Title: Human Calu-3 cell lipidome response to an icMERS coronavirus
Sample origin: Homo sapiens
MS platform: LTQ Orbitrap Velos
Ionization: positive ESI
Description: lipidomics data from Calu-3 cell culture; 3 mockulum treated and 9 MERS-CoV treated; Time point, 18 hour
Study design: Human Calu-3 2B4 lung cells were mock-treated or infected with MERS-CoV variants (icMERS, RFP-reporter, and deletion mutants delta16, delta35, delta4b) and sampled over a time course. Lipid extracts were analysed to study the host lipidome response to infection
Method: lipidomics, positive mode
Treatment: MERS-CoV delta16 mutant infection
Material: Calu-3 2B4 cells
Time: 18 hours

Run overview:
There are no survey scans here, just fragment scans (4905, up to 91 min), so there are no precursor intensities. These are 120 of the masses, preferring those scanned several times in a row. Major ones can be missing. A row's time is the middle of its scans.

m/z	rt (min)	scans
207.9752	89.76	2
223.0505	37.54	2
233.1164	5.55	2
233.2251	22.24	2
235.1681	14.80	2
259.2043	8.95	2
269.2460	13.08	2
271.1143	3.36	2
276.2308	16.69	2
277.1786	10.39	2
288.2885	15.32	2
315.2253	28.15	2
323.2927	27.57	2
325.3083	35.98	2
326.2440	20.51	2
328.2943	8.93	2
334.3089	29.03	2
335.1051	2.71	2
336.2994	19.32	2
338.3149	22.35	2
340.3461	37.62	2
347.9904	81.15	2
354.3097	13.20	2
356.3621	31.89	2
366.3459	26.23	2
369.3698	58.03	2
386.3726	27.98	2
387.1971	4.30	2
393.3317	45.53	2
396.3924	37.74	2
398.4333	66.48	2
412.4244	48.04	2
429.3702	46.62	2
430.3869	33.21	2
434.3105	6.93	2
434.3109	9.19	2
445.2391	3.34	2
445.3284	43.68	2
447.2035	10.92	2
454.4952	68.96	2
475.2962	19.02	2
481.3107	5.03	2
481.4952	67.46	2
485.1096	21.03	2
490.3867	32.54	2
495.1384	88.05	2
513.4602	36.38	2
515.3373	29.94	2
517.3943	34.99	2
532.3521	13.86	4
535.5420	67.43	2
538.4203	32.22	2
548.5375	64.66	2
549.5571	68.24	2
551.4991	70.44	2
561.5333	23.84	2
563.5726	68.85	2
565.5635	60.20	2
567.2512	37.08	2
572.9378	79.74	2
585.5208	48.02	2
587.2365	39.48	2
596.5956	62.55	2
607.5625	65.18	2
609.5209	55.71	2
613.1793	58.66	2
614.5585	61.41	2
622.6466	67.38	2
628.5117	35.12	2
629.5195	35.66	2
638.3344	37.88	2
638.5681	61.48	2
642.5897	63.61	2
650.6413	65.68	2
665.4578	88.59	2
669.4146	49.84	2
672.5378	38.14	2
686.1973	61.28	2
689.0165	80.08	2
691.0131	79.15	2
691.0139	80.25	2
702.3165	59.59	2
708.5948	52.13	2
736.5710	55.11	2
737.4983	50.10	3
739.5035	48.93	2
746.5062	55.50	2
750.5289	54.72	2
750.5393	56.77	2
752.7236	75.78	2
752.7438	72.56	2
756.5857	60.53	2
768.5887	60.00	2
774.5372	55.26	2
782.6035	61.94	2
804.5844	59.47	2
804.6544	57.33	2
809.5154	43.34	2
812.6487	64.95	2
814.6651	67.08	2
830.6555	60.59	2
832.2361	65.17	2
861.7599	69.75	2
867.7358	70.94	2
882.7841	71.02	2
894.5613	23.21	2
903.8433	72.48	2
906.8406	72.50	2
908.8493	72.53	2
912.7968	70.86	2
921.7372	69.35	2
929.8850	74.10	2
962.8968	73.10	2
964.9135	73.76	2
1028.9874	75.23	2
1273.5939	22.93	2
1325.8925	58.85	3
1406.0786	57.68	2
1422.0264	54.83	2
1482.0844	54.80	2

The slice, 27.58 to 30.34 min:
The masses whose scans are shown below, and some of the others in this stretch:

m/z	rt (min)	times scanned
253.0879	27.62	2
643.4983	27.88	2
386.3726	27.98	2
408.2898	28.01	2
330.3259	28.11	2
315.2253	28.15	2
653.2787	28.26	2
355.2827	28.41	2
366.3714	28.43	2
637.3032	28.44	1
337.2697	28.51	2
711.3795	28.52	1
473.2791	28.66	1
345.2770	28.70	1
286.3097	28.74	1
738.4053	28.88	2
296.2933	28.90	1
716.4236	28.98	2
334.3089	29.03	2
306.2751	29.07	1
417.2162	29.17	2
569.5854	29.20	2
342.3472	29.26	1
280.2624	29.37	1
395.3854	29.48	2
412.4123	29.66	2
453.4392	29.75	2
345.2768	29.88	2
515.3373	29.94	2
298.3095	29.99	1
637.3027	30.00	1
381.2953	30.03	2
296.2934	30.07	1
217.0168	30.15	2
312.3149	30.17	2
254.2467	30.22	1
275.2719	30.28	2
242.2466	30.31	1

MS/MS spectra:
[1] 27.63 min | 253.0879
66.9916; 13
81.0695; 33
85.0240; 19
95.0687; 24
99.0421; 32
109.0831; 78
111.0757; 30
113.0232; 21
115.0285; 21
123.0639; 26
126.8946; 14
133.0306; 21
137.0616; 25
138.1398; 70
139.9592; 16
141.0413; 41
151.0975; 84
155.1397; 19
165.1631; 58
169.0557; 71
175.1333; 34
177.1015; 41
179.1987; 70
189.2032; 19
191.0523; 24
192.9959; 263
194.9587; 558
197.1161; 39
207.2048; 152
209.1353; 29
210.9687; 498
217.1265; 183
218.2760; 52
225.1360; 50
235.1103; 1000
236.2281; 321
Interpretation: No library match. No confident formula. By mass alone: 151.0975 C7H11N4+.

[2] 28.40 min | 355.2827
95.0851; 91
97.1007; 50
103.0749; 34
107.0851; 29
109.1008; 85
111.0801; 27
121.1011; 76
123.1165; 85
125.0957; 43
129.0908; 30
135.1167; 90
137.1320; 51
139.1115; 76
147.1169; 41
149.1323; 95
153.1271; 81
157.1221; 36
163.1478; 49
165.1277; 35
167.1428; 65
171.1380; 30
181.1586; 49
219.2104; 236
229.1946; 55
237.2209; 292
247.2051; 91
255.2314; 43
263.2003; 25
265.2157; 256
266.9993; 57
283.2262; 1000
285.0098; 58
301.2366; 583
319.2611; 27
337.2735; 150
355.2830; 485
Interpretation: Composition C21H39O4+; not identified further.
Chance of each structure for C21H38O4 [M+H]+: 1,6-dioxacyclotricosane-7,23-dione, O=C1CCCCCCCCCCCCCCCC(=O)OCCCCO1 25% | other 75%
Peak formulas, by exact mass: 355.2830 = precursor | 337.2735 = C21H37O3+ | 301.2366 = C17H33O4+ | 283.2262 = C17H31O3+ | 265.2157 = C17H29O2+ | 255.2314 = C16H31O2+ | 237.2209 = C16H29O+ | 219.2104 = C16H27+ | 181.1586 = C12H21O+ | 167.1428 = C11H19O+ | 163.1478 = C12H19+ | 153.1271 = C10H17O+ | 149.1323 = C11H17+ | 147.1169 = C11H15+ | 139.1115 = C9H15O+ | 137.1320 = C10H17+ | 135.1167 = C10H15+ | 125.0957 = C8H13O+ | 123.1165 = C9H15+ | 121.1011 = C9H13+ | 109.1008 = C8H13+ | 97.1007 = C7H13+ | 95.0851 = C7H11+

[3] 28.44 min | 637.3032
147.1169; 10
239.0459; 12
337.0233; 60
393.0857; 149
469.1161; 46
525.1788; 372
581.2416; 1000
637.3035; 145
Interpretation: Ion C29H49O15+; neutral C29H48O15, RDBE 6; structure open.
Peak formulas, by exact mass: 637.3035 = precursor | 581.2416 = C25H41O15+ | 525.1788 = C21H33O15+ | 469.1161 = C17H25O15+ | 393.0857 = C11H21O15+

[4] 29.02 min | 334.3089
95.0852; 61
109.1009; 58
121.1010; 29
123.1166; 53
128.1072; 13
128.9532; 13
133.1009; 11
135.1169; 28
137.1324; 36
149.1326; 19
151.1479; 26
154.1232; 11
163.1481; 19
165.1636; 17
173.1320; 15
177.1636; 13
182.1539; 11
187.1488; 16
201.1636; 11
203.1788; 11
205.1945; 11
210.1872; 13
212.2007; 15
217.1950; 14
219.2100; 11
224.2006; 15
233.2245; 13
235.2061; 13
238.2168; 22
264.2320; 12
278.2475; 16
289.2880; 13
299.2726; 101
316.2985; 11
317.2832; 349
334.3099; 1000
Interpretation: Composition C22H40NO+; not identified further.
Peak formulas, by exact mass: 334.3099 = precursor | 317.2832 = C22H37O+ | 299.2726 = C22H35+ | 278.2475 = C18H32NO+ | 238.2168 = C15H28NO+ | 224.2006 = C14H26NO+ | 212.2007 = C13H26NO+ | 173.1320 = C13H17+ | 165.1636 = C12H21+ | 163.1481 = C12H19+ | 151.1479 = C11H19+ | 149.1326 = C11H17+ | 137.1324 = C10H17+ | 135.1169 = C10H15+ | 123.1166 = C9H15+ | 121.1010 = C9H13+ | 109.1009 = C8H13+ | 95.0852 = C7H11+

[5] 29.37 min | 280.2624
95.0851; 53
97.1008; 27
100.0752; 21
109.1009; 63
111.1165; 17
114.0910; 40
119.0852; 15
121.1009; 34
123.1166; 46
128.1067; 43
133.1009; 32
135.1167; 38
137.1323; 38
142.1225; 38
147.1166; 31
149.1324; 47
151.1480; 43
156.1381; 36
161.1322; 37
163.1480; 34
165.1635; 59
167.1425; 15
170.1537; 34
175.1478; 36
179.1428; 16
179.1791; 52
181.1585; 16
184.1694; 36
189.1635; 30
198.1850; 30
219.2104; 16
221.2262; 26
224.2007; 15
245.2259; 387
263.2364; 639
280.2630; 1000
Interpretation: Composition C18H34NO+; not identified further. Likely class: Fatty Acyls.
Peak formulas, by exact mass: 280.2630 = precursor | 263.2364 = C18H31O+ | 245.2259 = C18H29+ | 198.1850 = C12H24NO+ | 184.1694 = C11H22NO+ | 179.1791 = C13H23+ | 170.1537 = C10H20NO+ | 165.1635 = C12H21+ | 163.1480 = C12H19+ | 156.1381 = C9H18NO+ | 151.1480 = C11H19+ | 149.1324 = C11H17+ | 147.1166 = C11H15+ | 142.1225 = C8H16NO+ | 137.1323 = C10H17+ | 135.1167 = C10H15+ | 133.1009 = C10H13+ | 128.1067 = C7H14NO+ | 123.1166 = C9H15+ | 121.1009 = C9H13+ | 114.0910 = C6H12NO+ | 109.1009 = C8H13+ | 97.1008 = C7H13+ | 95.0851 = C7H11+

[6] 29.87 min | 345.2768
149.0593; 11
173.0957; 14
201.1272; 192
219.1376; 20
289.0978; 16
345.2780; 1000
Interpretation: Composition C23H37O2+; not identified further.
Peak formulas, by exact mass: 345.2780 = precursor | 219.1376 = C14H19O2+ | 201.1272 = C14H17O+ | 173.0957 = C12H13O+ | 149.0593 = C9H9O2+

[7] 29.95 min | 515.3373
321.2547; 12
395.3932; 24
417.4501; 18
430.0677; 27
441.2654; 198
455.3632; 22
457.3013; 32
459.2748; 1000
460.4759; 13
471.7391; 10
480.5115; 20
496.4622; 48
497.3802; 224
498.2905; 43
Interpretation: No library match. Candidate ion formulas, none certain: C31H48ClN2O2+ 0.16.

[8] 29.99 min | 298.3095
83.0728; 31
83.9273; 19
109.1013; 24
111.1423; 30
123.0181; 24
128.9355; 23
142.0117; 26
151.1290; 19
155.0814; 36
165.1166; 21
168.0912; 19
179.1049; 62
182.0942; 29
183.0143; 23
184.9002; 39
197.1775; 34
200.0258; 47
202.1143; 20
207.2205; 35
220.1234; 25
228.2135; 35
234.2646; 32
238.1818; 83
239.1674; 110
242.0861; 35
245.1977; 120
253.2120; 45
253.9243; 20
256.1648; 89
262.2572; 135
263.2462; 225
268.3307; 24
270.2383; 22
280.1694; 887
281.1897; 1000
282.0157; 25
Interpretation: Ion formula probably C19H40NO+. This scan alone may not settle the call. Some main peaks are unassigned, so the spectrum may be mixed.

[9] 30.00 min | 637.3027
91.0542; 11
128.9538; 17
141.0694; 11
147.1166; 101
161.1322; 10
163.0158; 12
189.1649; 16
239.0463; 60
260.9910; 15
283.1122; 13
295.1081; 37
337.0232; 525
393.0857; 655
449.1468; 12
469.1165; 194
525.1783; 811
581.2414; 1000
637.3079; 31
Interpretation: Ion formula probably C33H51O8P2+.
Chance of each structure for C33H50O8P2 [M+H]+: CC(C)(C)c1ccc(OP2(=O)OCC3(CO2)COP(=O)(Oc2ccc(C(C)(C)C)cc2C(C)(C)C)OC3)c(C(C)(C)C)c1 28% | other 72%
Peak formulas, by exact mass: 637.3079 = precursor | 581.2414 = C29H43O8P2+ | 525.1783 = C25H35O8P2+ | 469.1165 = C21H27O8P2+ | 393.0857 = C15H23O8P2+ | 337.0232 = C11H15O8P2+ | 239.0463 = C11H12O4P+ | 147.1166 = C11H15+

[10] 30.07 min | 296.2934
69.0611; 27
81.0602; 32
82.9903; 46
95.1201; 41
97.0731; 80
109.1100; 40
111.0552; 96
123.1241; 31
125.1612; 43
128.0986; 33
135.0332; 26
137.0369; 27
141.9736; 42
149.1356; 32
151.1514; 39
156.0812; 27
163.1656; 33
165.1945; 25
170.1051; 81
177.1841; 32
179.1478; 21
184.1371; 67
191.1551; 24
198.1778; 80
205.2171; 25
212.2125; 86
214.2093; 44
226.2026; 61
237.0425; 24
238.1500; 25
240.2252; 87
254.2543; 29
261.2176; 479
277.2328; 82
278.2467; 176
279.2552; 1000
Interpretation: Ion formula probably C19H38NO+.

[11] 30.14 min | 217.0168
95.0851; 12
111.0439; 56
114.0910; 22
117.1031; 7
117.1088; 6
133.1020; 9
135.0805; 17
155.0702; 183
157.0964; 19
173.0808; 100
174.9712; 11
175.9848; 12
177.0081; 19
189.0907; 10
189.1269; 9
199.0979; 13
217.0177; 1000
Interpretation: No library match. No confident formula. By mass alone: 111.0439 C6H7O2+.

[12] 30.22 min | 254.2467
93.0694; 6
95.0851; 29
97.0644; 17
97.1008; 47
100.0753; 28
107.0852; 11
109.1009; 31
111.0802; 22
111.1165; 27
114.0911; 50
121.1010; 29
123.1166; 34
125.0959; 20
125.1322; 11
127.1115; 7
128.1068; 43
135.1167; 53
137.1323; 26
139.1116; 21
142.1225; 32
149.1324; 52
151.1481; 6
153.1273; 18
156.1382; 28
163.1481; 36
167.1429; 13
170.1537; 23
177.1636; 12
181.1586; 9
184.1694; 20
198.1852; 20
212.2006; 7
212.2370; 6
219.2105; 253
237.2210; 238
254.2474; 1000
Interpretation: Ion C16H32NO+, likely [M+H]+ of C16H31NO; structure open. Likely class: Fatty Acyls.
Peak formulas, by exact mass: 254.2474 = precursor | 237.2210 = C16H29O+ | 219.2105 = C16H27+ | 198.1852 = C12H24NO+ | 184.1694 = C11H22NO+ | 177.1636 = C13H21+ | 170.1537 = C10H20NO+ | 167.1429 = C11H19O+ | 156.1382 = C9H18NO+ | 153.1273 = C10H17O+ | 142.1225 = C8H16NO+ | 139.1116 = C9H15O+ | 137.1323 = C10H17+ | 135.1167 = C10H15+ | 128.1068 = C7H14NO+ | 125.1322 = C9H17+ | 125.0959 = C8H13O+ | 123.1166 = C9H15+ | 121.1010 = C9H13+ | 114.0911 = C6H12NO+ | 111.1165 = C8H15+ | 111.0802 = C7H11O+ | 109.1009 = C8H13+ | 107.0852 = C8H11+ | 100.0753 = C5H10NO+ | 97.1008 = C7H13+ | 97.0644 = C6H9O+ | 95.0851 = C7H11+

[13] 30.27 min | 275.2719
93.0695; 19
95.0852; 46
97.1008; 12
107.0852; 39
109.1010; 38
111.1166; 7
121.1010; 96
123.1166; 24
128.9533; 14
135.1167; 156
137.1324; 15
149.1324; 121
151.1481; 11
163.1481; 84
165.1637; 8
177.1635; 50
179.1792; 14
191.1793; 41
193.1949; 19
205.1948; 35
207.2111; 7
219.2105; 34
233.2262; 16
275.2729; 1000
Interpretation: Composition C20H35+; not identified further. Likely class: Unsaturated hydrocarbons.
Peak formulas, by exact mass: 275.2729 = precursor | 233.2262 = C17H29+ | 219.2105 = C16H27+ | 207.2111 = C15H27+ | 205.1948 = C15H25+ | 193.1949 = C14H25+ | 191.1793 = C14H23+ | 179.1792 = C13H23+ | 177.1635 = C13H21+ | 165.1637 = C12H21+ | 163.1481 = C12H19+ | 151.1481 = C11H19+ | 149.1324 = C11H17+ | 137.1324 = C10H17+ | 135.1167 = C10H15+ | 123.1166 = C9H15+ | 121.1010 = C9H13+ | 111.1166 = C8H15+ | 109.1010 = C8H13+ | 107.0852 = C8H11+ | 97.1008 = C7H13+ | 95.0852 = C7H11+ | 93.0695 = C7H9+

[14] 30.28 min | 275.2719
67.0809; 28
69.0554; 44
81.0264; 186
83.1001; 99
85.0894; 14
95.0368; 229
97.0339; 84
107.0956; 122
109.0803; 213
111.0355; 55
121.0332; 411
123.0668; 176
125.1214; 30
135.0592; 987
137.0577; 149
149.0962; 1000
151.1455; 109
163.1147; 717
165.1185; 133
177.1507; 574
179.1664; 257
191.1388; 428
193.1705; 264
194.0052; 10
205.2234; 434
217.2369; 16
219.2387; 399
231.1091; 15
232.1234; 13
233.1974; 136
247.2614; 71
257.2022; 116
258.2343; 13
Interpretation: Composition C20H35+; not identified further. This scan alone may not settle the call. Some main peaks are unassigned, so the spectrum may be mixed.

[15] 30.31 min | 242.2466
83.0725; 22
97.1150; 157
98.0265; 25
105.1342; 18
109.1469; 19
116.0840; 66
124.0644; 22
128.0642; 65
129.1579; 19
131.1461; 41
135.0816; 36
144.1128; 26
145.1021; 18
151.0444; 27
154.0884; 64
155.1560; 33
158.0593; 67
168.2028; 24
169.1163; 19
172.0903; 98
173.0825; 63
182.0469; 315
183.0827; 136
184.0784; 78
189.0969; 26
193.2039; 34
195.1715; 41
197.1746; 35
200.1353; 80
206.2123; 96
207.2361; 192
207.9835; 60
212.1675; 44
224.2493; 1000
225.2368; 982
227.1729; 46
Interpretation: Ion formula probably C15H32NO+. Some main peaks are unassigned, so the spectrum may be mixed.

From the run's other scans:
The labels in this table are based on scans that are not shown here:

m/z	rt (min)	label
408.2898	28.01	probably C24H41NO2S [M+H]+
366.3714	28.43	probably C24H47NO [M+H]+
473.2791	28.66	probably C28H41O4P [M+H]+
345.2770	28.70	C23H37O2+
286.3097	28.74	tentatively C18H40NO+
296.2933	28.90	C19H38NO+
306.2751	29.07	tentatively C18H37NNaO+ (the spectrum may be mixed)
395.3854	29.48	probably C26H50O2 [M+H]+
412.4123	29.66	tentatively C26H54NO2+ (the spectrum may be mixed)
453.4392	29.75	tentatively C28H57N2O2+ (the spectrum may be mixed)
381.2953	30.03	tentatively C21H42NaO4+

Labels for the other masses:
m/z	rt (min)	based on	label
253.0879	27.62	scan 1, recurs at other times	not assigned (perhaps background, or a peak's tail)
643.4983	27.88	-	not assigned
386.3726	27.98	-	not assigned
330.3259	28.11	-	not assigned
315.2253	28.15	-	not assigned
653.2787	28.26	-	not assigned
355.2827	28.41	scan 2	C21H39O4+
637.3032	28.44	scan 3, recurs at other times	C29H49O15+ (perhaps background, or a peak's tail)
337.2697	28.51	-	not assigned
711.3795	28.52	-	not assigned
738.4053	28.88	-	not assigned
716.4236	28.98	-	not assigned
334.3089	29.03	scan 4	C22H40NO+
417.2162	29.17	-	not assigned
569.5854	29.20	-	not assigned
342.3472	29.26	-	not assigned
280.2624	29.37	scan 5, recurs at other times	C18H34NO+ (perhaps background, or a peak's tail)
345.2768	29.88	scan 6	C23H37O2+
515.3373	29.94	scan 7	not assigned
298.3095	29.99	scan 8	tentatively C19H40NO+ (the spectrum may be mixed)
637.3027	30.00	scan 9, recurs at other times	tentatively C33H51O8P2+ (perhaps background, or a peak's tail)
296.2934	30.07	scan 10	tentatively C19H38NO+
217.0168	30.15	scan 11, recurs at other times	not assigned (perhaps background, or a peak's tail)
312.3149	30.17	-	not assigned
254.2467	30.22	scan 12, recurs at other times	probably C16H31NO [M+H]+ (perhaps background, or a peak's tail)
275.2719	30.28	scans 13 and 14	C20H35+
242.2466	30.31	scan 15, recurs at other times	tentatively C15H32NO+ (the spectrum may be mixed) (perhaps background, or a peak's tail)